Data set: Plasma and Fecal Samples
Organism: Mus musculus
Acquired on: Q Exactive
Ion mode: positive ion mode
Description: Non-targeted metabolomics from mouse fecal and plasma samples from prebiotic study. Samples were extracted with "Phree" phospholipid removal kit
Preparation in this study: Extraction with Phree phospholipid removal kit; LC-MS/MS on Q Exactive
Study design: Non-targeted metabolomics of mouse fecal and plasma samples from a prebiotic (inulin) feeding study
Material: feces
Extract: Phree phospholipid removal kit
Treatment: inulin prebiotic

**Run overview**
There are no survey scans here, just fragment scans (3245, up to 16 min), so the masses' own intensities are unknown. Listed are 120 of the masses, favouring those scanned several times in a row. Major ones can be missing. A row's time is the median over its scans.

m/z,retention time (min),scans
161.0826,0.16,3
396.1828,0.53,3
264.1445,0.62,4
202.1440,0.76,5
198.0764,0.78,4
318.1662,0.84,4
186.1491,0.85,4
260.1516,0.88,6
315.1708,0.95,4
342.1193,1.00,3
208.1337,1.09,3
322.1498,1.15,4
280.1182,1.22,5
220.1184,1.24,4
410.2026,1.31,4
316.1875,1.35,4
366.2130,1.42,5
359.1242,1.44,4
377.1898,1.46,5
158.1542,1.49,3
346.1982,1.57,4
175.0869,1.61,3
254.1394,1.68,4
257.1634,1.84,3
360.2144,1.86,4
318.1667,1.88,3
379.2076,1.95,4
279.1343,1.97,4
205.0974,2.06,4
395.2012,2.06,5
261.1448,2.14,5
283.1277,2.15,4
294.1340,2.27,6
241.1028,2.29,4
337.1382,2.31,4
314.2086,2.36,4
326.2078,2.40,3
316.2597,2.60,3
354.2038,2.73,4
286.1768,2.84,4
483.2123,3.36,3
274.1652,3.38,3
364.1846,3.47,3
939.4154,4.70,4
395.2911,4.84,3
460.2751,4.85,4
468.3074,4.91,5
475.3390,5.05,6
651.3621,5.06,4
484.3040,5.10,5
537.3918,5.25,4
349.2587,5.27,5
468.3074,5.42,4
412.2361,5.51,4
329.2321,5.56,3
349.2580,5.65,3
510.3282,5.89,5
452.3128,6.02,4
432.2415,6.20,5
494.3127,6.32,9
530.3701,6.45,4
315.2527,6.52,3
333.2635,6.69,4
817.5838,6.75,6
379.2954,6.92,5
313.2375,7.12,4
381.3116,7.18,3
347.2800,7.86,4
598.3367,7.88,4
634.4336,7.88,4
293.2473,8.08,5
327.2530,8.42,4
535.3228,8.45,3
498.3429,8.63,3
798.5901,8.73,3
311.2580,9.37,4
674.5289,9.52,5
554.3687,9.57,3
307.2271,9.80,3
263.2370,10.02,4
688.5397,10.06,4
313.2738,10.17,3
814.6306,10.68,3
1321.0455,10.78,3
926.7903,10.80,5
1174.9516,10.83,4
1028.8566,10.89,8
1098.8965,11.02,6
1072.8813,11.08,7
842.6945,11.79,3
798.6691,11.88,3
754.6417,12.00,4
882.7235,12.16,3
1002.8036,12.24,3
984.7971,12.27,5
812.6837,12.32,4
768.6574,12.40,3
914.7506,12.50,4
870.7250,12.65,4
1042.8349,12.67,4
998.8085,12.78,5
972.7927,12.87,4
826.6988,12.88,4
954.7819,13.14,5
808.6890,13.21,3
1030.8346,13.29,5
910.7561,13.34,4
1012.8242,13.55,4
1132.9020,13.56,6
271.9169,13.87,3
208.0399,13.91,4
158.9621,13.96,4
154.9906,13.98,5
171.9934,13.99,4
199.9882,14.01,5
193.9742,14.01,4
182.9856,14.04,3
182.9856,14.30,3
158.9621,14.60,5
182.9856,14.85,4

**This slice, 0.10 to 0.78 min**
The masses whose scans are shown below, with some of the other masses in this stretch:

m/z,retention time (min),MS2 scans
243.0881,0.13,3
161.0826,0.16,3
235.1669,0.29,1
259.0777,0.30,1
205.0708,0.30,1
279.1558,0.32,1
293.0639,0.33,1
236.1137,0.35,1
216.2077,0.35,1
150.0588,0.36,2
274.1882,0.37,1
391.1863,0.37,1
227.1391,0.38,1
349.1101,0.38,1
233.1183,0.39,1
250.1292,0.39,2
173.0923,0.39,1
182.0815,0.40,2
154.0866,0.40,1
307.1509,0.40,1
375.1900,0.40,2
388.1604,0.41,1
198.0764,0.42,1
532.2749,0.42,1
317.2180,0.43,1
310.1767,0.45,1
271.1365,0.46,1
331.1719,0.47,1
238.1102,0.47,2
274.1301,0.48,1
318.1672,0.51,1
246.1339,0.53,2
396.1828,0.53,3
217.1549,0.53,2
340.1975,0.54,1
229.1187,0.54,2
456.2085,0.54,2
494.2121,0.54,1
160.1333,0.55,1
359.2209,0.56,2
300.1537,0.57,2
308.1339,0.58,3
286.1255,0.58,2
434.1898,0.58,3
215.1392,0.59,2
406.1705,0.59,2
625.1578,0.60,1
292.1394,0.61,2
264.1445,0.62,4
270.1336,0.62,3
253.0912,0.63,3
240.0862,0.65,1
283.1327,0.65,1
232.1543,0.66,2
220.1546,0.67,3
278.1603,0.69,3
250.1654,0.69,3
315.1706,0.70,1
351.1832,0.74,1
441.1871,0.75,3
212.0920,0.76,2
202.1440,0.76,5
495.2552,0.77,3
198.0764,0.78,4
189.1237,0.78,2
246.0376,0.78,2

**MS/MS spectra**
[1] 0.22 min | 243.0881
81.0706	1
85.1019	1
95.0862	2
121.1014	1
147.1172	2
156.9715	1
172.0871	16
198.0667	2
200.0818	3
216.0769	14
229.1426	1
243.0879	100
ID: [M+H]+ of C12H10N4O2, probably lumichrome, Cc1cc2nc3[nH]c(=O)[nH]c(=O)c3nc2cc1C. (p = 0.76).
Possible structures for C12H10N4O2 [M+H]+ (probability): lumichrome, Cc1cc2nc3[nH]c(=O)[nH]c(=O)c3nc2cc1C 76% | other 24%
Peaks: m/z 172.0871 C10H10N3+ loss of C2HNO2 | m/z 198.0667 C11H8N3O+ loss of CH3NO | m/z 200.0818 C11H10N3O+ loss of HNCO | m/z 216.0769 C11H10N3O2+ loss of HCN | m/z 243.0879 C12H11N4O2+ (precursor)

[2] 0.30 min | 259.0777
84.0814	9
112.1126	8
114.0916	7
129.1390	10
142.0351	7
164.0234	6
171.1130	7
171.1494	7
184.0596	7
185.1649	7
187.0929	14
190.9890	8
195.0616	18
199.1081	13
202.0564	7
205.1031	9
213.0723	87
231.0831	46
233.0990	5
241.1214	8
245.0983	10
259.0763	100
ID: Precursor loses CO to 231.0831, CH2O2 to 213.0723, CH2O2 + H2O to 195.0616.

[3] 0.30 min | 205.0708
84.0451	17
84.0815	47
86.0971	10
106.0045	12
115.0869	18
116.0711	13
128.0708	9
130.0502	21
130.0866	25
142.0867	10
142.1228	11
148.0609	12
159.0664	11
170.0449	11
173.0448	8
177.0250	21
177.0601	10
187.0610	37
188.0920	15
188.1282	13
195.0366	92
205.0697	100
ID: Precursor loses H2O to 187.0610, CH2O2 to 159.0664. By mass alone: 142.0867 C7H12NO2+, 130.0502 C5H8NO3+, 84.0815 C5H10N+, 84.0451 C4H6NO+. Often a marker: 84.0815 (lysine or pipecolate immonium), 84.0451 (glutamate or glutamine fragment); isomers are possible.

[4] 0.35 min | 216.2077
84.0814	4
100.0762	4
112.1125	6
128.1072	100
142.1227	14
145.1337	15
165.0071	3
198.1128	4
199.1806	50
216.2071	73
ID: Ion C11H26N3O+, likely [M+H]+ of C11H25N3O; structure open. (p = 0.93).
Possible structures for C11H25N3O [M+H]+ (probability): CCCC(=O)NCCCNCCCCN (in silico) 11% | N-[3-(4-aminobutylamino)propyl]-2-methylpropanamide, CC(C)C(=O)NCCCNCCCCN (in silico) 4% | other 85%
Peaks: m/z 100.0762 C5H10NO+ | m/z 112.1125 C7H14N+ | m/z 128.1072 C7H14NO+ loss of C4H12N2 | m/z 142.1227 C8H16NO+ loss of C3H10N2 | m/z 145.1337 C7H17N2O+ loss of C4H9N | m/z 199.1806 C11H23N2O+ loss of NH3 | m/z 216.2071 C11H26N3O+ (precursor)

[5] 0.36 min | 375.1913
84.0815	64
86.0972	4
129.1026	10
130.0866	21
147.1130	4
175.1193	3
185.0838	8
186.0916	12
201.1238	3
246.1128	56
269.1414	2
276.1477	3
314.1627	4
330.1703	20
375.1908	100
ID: Tentative composition C20H27N2O5+. (p = 0.58).
Peaks: m/z 84.0815 C5H10N+ | m/z 86.0972 C5H12N+ | m/z 129.1026 C6H13N2O+ | m/z 130.0866 C6H12NO2+ | m/z 147.1130 C6H15N2O2+ | m/z 185.0838 C12H11NO+• | m/z 186.0916 C12H12NO+ | m/z 201.1238 C9H17N2O3+ | m/z 246.1128 C14H16NO3+ | m/z 330.1703 C19H24NO4+ loss of CH3NO | m/z 375.1908 C20H27N2O5+ (precursor)

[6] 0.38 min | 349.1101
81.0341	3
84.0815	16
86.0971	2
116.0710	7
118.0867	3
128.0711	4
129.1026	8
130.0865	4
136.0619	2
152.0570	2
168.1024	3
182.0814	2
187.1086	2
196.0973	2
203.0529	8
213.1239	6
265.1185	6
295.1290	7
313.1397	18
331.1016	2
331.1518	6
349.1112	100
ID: Precursor loses C6H10O4 to 203.0529. By mass alone: 130.0865 C6H12NO2+, 129.1026 C6H13N2O+, 128.0711 C6H10NO2+, 118.0867 C5H12NO2+, 116.0710 C5H10NO2+, 86.0971 C5H12N+, 84.0815 C5H10N+, 81.0341 C5H5O+. Often a marker: 84.0815 (lysine or pipecolate immonium); isomers are possible.

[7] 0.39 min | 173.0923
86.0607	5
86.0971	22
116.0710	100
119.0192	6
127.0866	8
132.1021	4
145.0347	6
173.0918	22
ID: [M+H]+ of C7H12N2O3; probably Glycyl-L-proline, NCC(=O)N1CCCC1C(=O)O or a near isomer. (p = 0.89). Likely class: Carboxylic acids and derivatives.
Peaks: m/z 86.0607 C4H8NO+ loss of C3H5NO2 | m/z 86.0971 C5H12N+ loss of C2HNO3 | m/z 116.0710 C5H10NO2+ loss of C2H3NO | m/z 127.0866 C6H11N2O+ loss of CH2O2 | m/z 173.0918 C7H13N2O3+ (precursor)

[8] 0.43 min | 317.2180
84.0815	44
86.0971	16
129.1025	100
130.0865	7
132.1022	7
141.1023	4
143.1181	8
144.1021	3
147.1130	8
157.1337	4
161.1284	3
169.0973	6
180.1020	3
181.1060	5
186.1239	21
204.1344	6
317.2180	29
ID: Ion C14H29N4O4+, likely [M+H]+ of C14H28N4O4; structure open. A better scan would help confirm this. (p = 0.83).
Peaks: m/z 84.0815 C5H10N+ | m/z 86.0971 C5H12N+ | m/z 129.1025 C6H13N2O+ | m/z 130.0865 C6H12NO2+ | m/z 132.1022 C6H14NO2+ | m/z 141.1023 C7H13N2O+ | m/z 143.1181 C7H15N2O+ | m/z 147.1130 C6H15N2O2+ | m/z 157.1337 C8H17N2O+ | m/z 169.0973 C8H13N2O2+ | m/z 186.1239 C8H16N3O2+ | m/z 204.1344 C8H18N3O3+ | m/z 317.2180 C14H29N4O4+ (precursor)

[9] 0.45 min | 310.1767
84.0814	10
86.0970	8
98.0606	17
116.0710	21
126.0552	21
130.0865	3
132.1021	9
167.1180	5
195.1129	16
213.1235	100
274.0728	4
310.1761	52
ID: [M+H]+ of C15H23N3O4; probably Pro-Pro-Pro, O=C(O)C1CCCN1C(=O)C1CCCN1C(=O)C1CCCN1 or a near isomer. (p = 0.75). Likely class: Polypeptides.
Peaks: m/z 84.0814 C5H10N+ | m/z 86.0970 C5H12N+ | m/z 98.0606 C5H8NO+ | m/z 116.0710 C5H10NO2+ | m/z 126.0552 C6H8NO2+ | m/z 132.1021 C6H14NO2+ | m/z 167.1180 C9H15N2O+ | m/z 195.1129 C10H15N2O2+ | m/z 213.1235 C10H17N2O3+ loss of C5H7NO | m/z 310.1761 C15H24N3O4+ (precursor)

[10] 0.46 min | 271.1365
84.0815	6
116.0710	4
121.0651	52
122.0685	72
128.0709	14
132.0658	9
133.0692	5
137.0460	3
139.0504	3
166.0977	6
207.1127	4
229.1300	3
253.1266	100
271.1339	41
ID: Precursor loses H2O to 253.1266. By mass alone: 132.0658 C5H10NO3+, 128.0709 C6H10NO2+, 121.0651 C8H9O+, 84.0815 C5H10N+.

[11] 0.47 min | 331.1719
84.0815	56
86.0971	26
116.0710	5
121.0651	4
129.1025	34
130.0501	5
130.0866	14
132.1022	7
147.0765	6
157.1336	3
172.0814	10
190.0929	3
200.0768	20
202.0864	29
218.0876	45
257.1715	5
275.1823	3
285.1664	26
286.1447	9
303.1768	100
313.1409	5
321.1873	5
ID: Precursor loses CO to 303.1768, CH2O2 to 285.1664. By mass alone: 132.1022 C6H14NO2+, 130.0866 C6H12NO2+, 129.1025 C6H13N2O+, 116.0710 C5H10NO2+, 86.0971 C5H12N+, 84.0815 C5H10N+. Often a marker: 86.0971 (leucine or isoleucine immonium), 84.0815 (lysine or pipecolate immonium); isomers are possible.

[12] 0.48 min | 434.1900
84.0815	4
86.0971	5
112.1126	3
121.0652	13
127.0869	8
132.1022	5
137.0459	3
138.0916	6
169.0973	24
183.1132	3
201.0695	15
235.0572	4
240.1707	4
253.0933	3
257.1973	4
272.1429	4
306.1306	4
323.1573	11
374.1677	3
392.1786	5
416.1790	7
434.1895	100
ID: Tentative composition C17H32N5O4S2+. (p = 0.53).
Peaks: m/z 84.0815 C5H10N+ | m/z 86.0971 C5H12N+ | m/z 112.1126 C7H14N+ | m/z 121.0652 C8H9O+ | m/z 127.0869 C6H11N2O+ | m/z 132.1022 C6H14NO2+ | m/z 138.0916 C8H12NO+ | m/z 169.0973 C8H13N2O2+ | m/z 183.1132 C9H15N2O2+ | m/z 240.1707 C12H22N3O2+ | m/z 257.1973 C12H25N4O2+ | m/z 272.1429 C12H22N3O2S+ | m/z 306.1306 C12H24N3O2S2+ | m/z 323.1573 C12H27N4O2S2+ | m/z 374.1677 C15H28N5O2S2+ loss of C2H4O2 | m/z 392.1786 C15H30N5O3S2+ loss of C2H2O | m/z 416.1790 C17H30N5O3S2+ loss of H2O | m/z 434.1895 C17H32N5O4S2+ (precursor)

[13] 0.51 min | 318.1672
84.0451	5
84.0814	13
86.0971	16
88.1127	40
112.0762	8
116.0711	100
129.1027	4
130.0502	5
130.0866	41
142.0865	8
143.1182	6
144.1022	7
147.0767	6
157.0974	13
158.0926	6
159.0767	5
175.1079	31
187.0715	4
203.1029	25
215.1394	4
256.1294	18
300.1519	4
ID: Tentatively Thr-Thr-Pro, CC(O)C(N)C(=O)NC(C(=O)N1CCCC1C(=O)O)C(C)O or a related isomer (C13H23N3O6, [M+H]+). (p = 0.50).
Possible structures for C13H23N3O6 [M+H]+ (probability): Thr-Thr-Pro, CC(O)C(N)C(=O)NC(C(=O)N1CCCC1C(=O)O)C(C)O 21% | other 79%
Peaks: m/z 84.0451 C4H6NO+ | m/z 84.0814 C5H10N+ | m/z 86.0971 C5H12N+ | m/z 88.1127 C5H14N+ | m/z 112.0762 C6H10NO+ | m/z 116.0711 C5H10NO2+ | m/z 129.1027 C6H13N2O+ | m/z 130.0502 C5H8NO3+ | m/z 130.0866 C6H12NO2+ | m/z 142.0865 C7H12NO2+ | m/z 143.1182 C7H15N2O+ | m/z 144.1022 C7H14NO2+ | m/z 147.0767 C5H11N2O3+ | m/z 157.0974 C7H13N2O2+ | m/z 158.0926 C6H12N3O2+ | m/z 159.0767 C6H11N2O3+ | m/z 175.1079 C7H15N2O3+ | m/z 187.0715 C7H11N2O4+ | m/z 203.1029 C8H15N2O4+ | m/z 256.1294 C11H18N3O4+ loss of C2H6O2

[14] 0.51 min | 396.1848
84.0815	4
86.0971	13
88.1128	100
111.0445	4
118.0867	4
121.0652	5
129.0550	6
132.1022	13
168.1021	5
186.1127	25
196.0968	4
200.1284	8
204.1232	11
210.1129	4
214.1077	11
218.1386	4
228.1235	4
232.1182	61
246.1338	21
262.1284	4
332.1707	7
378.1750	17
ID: Tentative composition C16H30NO10+. A better scan would help confirm this. (p = 0.68).
Peaks: m/z 84.0815 C5H10N+ | m/z 86.0971 C5H12N+ | m/z 88.1128 C5H14N+ | m/z 121.0652 C8H9O+ | m/z 129.0550 C6H9O3+ | m/z 132.1022 C6H14NO2+ | m/z 168.1021 C9H14NO2+ | m/z 186.1127 C9H16NO3+ | m/z 196.0968 C10H14NO3+ | m/z 200.1284 C10H18NO3+ | m/z 204.1232 C9H18NO4+ | m/z 214.1077 C10H16NO4+ | m/z 228.1235 C11H18NO4+ | m/z 232.1182 C10H18NO5+ | m/z 246.1338 C11H20NO5+ | m/z 262.1284 C11H20NO6+ | m/z 332.1707 C15H26NO7+ loss of CH2O2 + H2O | m/z 378.1750 C16H28NO9+ loss of H2O

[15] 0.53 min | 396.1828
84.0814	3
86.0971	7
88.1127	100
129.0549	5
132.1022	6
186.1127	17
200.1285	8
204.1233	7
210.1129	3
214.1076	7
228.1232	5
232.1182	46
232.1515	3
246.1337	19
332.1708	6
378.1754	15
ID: Ranked ion formulas (unconfirmed): C23H26NO5+ 0.70; C20H30NO5S+ 0.11. If right, neutral C23H25NO5, [M+H]+. Under C23H26NO5+: fragment formulas: 246.1337 C11H20NO5+, 232.1182 C10H18NO5+, 228.1232 C11H18NO4+, 214.1076 C10H16NO4+, 204.1233 C9H18NO4+, 200.1285 C10H18NO3+, 186.1127 C9H16NO3+, 132.1022 C6H14NO2+, 129.0549 C6H9O3+, 88.1127 C5H14N+, 86.0971 C5H12N+.

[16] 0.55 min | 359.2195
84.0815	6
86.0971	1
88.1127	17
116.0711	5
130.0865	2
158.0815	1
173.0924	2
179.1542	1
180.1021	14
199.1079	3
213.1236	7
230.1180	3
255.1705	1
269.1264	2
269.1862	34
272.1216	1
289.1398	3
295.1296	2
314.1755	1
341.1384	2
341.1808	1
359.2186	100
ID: By mass alone: 130.0865 C6H12NO2+, 116.0711 C5H10NO2+, 88.1127 C5H14N+, 84.0815 C5H10N+. Often a marker: 84.0815 (lysine or pipecolate immonium); isomers are possible. Ranked ion formulas (unconfirmed): C17H31N2O6+ 0.45.

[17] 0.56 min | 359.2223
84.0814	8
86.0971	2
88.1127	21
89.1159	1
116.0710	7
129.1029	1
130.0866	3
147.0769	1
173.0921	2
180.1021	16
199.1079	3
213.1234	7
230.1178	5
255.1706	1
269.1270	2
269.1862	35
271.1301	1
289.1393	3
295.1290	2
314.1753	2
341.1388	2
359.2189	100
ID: By mass alone: 130.0866 C6H12NO2+, 116.0710 C5H10NO2+, 88.1127 C5H14N+, 86.0971 C5H12N+, 84.0814 C5H10N+. Often a marker: 84.0814 (lysine or pipecolate immonium); isomers are possible.

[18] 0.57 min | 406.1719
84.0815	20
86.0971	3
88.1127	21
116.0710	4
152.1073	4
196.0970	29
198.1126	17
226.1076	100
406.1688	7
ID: Tentative composition C17H28NO10+. (p = 0.60).
Peaks: m/z 84.0815 C5H10N+ | m/z 88.1127 C5H14N+ | m/z 116.0710 C5H10NO2+ | m/z 152.1073 C9H14NO+ | m/z 196.0970 C10H14NO3+ | m/z 198.1126 C10H16NO3+ | m/z 226.1076 C11H16NO4+ | m/z 406.1688 C17H28NO10+ (precursor)

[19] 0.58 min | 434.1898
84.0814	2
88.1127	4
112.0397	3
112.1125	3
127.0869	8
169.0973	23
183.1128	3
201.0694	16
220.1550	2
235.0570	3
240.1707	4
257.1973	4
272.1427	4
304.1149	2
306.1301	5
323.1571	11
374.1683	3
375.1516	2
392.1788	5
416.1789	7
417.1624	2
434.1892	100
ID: Ion C17H32N5O4S2+, likely [M+H]+ of C17H31N5O4S2; structure open. (p = 0.85).
Peaks: m/z 84.0814 C5H10N+ | m/z 88.1127 C5H14N+ | m/z 112.0397 C5H6NO2+ | m/z 112.1125 C7H14N+ | m/z 127.0869 C6H11N2O+ | m/z 169.0973 C8H13N2O2+ | m/z 183.1128 C9H15N2O2+ | m/z 220.1550 C10H22NO4+ | m/z 240.1707 C12H22N3O2+ | m/z 257.1973 C12H25N4O2+ | m/z 272.1427 C12H22N3O2S+ | m/z 304.1149 C12H22N3O2S2+ | m/z 306.1301 C12H24N3O2S2+ | m/z 323.1571 C12H27N4O2S2+ | m/z 374.1683 C15H28N5O2S2+ loss of C2H4O2 | m/z 375.1516 C15H27N4O3S2+ loss of C2H5NO | m/z 392.1788 C15H30N5O3S2+ loss of C2H2O | m/z 416.1789 C17H30N5O3S2+ loss of H2O | m/z 417.1624 C17H29N4O4S2+ loss of NH3 | m/z 434.1892 C17H32N5O4S2+ (precursor)

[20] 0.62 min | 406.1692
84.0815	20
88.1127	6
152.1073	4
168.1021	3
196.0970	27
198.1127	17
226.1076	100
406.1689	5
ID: Tentative composition C17H28NO10+. (p = 0.60).
Peaks: m/z 84.0815 C5H10N+ | m/z 88.1127 C5H14N+ | m/z 152.1073 C9H14NO+ | m/z 196.0970 C10H14NO3+ | m/z 198.1127 C10H16NO3+ | m/z 226.1076 C11H16NO4+ | m/z 406.1689 C17H28NO10+ (precursor)

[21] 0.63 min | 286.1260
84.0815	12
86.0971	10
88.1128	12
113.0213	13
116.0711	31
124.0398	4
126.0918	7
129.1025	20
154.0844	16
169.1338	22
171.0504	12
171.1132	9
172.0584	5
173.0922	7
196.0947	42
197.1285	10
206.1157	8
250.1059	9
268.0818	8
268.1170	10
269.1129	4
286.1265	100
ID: Ion C11H21NNaO6+, likely [M+Na]+ of C11H21NO6; structure open. (p = 0.81).
Peaks: m/z 84.0815 C5H10N+ | m/z 86.0971 C5H12N+ | m/z 88.1128 C5H14N+ | m/z 113.0213 C3H6NaO3+ | m/z 116.0711 C5H10NO2+ | m/z 124.0398 C6H6NO2+ | m/z 126.0918 C7H12NO+ | m/z 154.0844 C6H13NNaO2+ | m/z 172.0584 C5H11NNaO4+ | m/z 196.0947 C8H15NNaO3+ loss of C3H6O3 | m/z 206.1157 C10H17NNaO2+ loss of CH4O4 | m/z 268.1170 C11H19NNaO5+ loss of H2O | m/z 286.1265 C11H21NNaO6+ (precursor)

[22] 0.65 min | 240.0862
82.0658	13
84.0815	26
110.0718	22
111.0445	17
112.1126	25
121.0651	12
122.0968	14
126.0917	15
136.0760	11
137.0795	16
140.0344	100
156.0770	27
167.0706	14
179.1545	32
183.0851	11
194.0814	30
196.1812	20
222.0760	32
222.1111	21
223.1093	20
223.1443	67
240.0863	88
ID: Ion C11H14NO5+, likely [M+H]+ of C11H13NO5; structure open. A better scan would help confirm this. (p = 0.82).
Peaks: m/z 82.0658 C5H8N+ | m/z 84.0815 C5H10N+ | m/z 111.0445 C6H7O2+ | m/z 121.0651 C8H9O+ | m/z 122.0968 C8H12N+ | m/z 126.0917 C7H12NO+ | m/z 136.0760 C8H10NO+ | m/z 140.0344 C6H6NO3+ | m/z 167.0706 C9H11O3+ loss of C2H3NO2 | m/z 194.0814 C10H12NO3+ loss of CH2O2 | m/z 222.0760 C11H12NO4+ loss of H2O | m/z 240.0863 C11H14NO5+ (precursor)

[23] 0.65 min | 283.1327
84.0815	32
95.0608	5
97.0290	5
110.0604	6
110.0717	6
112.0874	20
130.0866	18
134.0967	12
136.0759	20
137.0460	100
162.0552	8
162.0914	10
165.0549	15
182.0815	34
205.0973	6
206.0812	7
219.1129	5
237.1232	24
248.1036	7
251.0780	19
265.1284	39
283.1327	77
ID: By mass alone: 137.0460 C5H5N4O+, 136.0759 C8H10NO+, 134.0967 C9H12N+, 130.0866 C6H12NO2+, 110.0604 C6H8NO+, 84.0815 C5H10N+. Often a marker: 136.0759 (tyrosine immonium), 84.0815 (lysine or pipecolate immonium); isomers are possible.

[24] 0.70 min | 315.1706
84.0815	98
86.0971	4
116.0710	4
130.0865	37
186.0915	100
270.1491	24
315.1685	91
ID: Precursor loses CH3NO to 270.1491. Ranked ion formulas (unconfirmed): C18H23N2O3+ 0.70. If right, neutral C18H22N2O3, [M+H]+. Under C18H23N2O3+: fragments: 270.1491 C17H20NO2+, 186.0915 C12H12NO+, 130.0865 C6H12NO2+, 86.0971 C5H12N+, 84.0815 C5H10N+.

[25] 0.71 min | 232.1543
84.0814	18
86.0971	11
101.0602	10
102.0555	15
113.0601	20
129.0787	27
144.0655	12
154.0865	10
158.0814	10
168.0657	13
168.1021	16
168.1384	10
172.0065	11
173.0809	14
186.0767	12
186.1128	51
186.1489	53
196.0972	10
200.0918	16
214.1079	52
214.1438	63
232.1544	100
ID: Tentative composition C11H22NO4+. (p = 0.59).
Peaks: m/z 84.0814 C5H10N+ | m/z 86.0971 C5H12N+ | m/z 101.0602 C5H9O2+ | m/z 102.0555 C4H8NO2+ | m/z 113.0601 C6H9O2+ | m/z 144.0655 C6H10NO3+ loss of C5H12O | m/z 154.0865 C8H12NO2+ | m/z 158.0814 C7H12NO3+ loss of C4H10O | m/z 168.1021 C9H14NO2+ | m/z 168.1384 C10H18NO+ loss of CH2O2 + H2O | m/z 173.0809 C8H13O4+ loss of C3H9N | m/z 186.1128 C9H16NO3+ loss of C2H6O | m/z 186.1489 C10H20NO2+ loss of CH2O2 | m/z 214.1438 C11H20NO3+ loss of H2O | m/z 232.1544 C11H22NO4+ (precursor)

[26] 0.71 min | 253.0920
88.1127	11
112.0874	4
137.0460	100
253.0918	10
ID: Ion C10H13N4O4+, likely [M+H]+ of C10H12N4O4; structure open. (p = 0.73).
Possible structures for C10H12N4O4 [M+H]+ (probability): Deoxyinosine, O=c1[nH]cnc2c1ncn2C1CC(O)C(CO)O1 19% | O=c1[nH]cnc2c1ncn2C1OC(CO)CC1O 6% | other 75%
Peaks: m/z 137.0460 C5H5N4O+ | m/z 253.0918 C10H13N4O4+ (precursor)

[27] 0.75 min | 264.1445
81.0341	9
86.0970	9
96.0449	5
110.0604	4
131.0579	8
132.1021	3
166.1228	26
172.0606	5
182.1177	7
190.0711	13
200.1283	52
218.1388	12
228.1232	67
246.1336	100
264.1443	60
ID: Comes out with scan 21, and together they fit one molecule, C11H21NO6, as [M+Na]+ there and [M+H]+ here. Tentatively 3,4,5,6-tetrahydroxy-N-(3-methylbutyl)oxane-2-carboxamide, CC(C)CCNC(=O)C1OC(O)C(O)C(O)C1O or a related isomer (C11H21NO6, [M+H]+). (p = 0.56).
Peaks: m/z 81.0341 C5H5O+ | m/z 86.0970 C5H12N+ | m/z 96.0449 C5H6NO+ | m/z 166.1228 C10H16NO+ | m/z 182.1177 C10H16NO2+ | m/z 190.0711 C7H12NO5+ loss of C4H10O | m/z 200.1283 C10H18NO3+ loss of CH2O2 + H2O | m/z 218.1388 C10H20NO4+ loss of CH2O2 | m/z 228.1232 C11H18NO4+ loss of 2 H2O | m/z 246.1336 C11H20NO5+ loss of H2O | m/z 264.1443 C11H22NO6+ (precursor)

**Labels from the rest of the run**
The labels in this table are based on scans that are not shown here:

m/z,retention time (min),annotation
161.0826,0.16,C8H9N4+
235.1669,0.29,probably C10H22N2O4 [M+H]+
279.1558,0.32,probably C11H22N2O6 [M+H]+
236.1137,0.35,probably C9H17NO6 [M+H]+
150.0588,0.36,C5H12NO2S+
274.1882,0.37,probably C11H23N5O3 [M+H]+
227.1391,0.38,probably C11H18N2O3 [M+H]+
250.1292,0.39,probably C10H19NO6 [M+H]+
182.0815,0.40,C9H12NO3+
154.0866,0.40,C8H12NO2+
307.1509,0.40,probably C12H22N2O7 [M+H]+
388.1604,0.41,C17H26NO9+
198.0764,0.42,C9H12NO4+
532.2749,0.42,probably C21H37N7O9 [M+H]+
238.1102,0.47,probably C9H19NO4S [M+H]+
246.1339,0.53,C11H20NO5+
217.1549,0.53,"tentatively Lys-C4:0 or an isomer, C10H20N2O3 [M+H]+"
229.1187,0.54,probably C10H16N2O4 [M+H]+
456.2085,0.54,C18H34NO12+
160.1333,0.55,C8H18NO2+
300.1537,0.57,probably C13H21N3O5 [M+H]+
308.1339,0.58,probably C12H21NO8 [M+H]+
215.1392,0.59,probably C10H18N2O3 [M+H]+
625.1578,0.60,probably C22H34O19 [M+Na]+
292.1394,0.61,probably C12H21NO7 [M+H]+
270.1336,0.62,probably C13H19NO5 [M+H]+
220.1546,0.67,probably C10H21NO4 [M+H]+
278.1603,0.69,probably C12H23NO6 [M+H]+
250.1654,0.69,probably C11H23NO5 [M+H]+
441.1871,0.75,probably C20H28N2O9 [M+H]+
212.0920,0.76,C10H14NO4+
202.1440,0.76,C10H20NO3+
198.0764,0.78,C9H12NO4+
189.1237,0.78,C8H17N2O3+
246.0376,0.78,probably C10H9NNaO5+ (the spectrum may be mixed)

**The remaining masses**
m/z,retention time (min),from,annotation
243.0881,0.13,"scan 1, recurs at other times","likely lumichrome, C12H10N4O2 [M+H]+ (perhaps background, or a peak's tail)"
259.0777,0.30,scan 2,unknown
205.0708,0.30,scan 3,unknown
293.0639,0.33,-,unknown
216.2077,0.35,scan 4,probably C11H25N3O [M+H]+
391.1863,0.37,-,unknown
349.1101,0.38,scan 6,unknown
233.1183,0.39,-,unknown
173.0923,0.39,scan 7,"likely Glycyl-L-proline or an isomer, C7H12N2O3 [M+H]+"
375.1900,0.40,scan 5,tentatively C20H27N2O5+
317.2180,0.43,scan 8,probably C14H28N4O4 [M+H]+
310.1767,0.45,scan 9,"likely Pro-Pro-Pro or an isomer, C15H23N3O4 [M+H]+"
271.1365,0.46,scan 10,unknown
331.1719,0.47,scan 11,unknown
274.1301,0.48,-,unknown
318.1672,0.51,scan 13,"tentatively Thr-Thr-Pro or an isomer, C13H23N3O6 [M+H]+"
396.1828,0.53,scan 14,tentatively C16H30NO10+
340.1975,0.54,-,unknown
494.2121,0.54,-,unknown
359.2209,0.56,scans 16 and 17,unknown
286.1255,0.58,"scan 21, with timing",probably [M+Na]+ of the molecule that gives 264.1445 (C11H21NO6)
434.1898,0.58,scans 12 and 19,probably C17H31N5O4S2 [M+H]+
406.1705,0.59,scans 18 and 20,tentatively C17H28NO10+
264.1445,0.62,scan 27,"tentatively 3,4,5,6-tetrahydroxy-N-(3-methylbutyl)oxane-2-carboxamide or an isomer, C11H21NO6 [M+H]+"
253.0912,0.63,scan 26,probably C10H12N4O4 [M+H]+
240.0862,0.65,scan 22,probably C11H13NO5 [M+H]+
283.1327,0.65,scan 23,unknown
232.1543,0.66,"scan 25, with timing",probably [M+H-H2O]+ of the molecule that gives 250.1654 (C11H23NO5)
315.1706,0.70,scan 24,unknown
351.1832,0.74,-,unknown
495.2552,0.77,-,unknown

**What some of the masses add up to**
- At 0.62 min, 2 masses probably come from one molecule, tentatively 3,4,5,6-tetrahydroxy-N-(3-methylbutyl)oxane-2-carboxamide or an isomer (C11H21NO6): 264.1445 [M+H]+ and 286.1255 [M+Na]+.
- At 0.69 min, 2 masses probably come from one molecule, C11H23NO5: 250.1654 [M+H]+ and 232.1543 [M+H-H2O]+.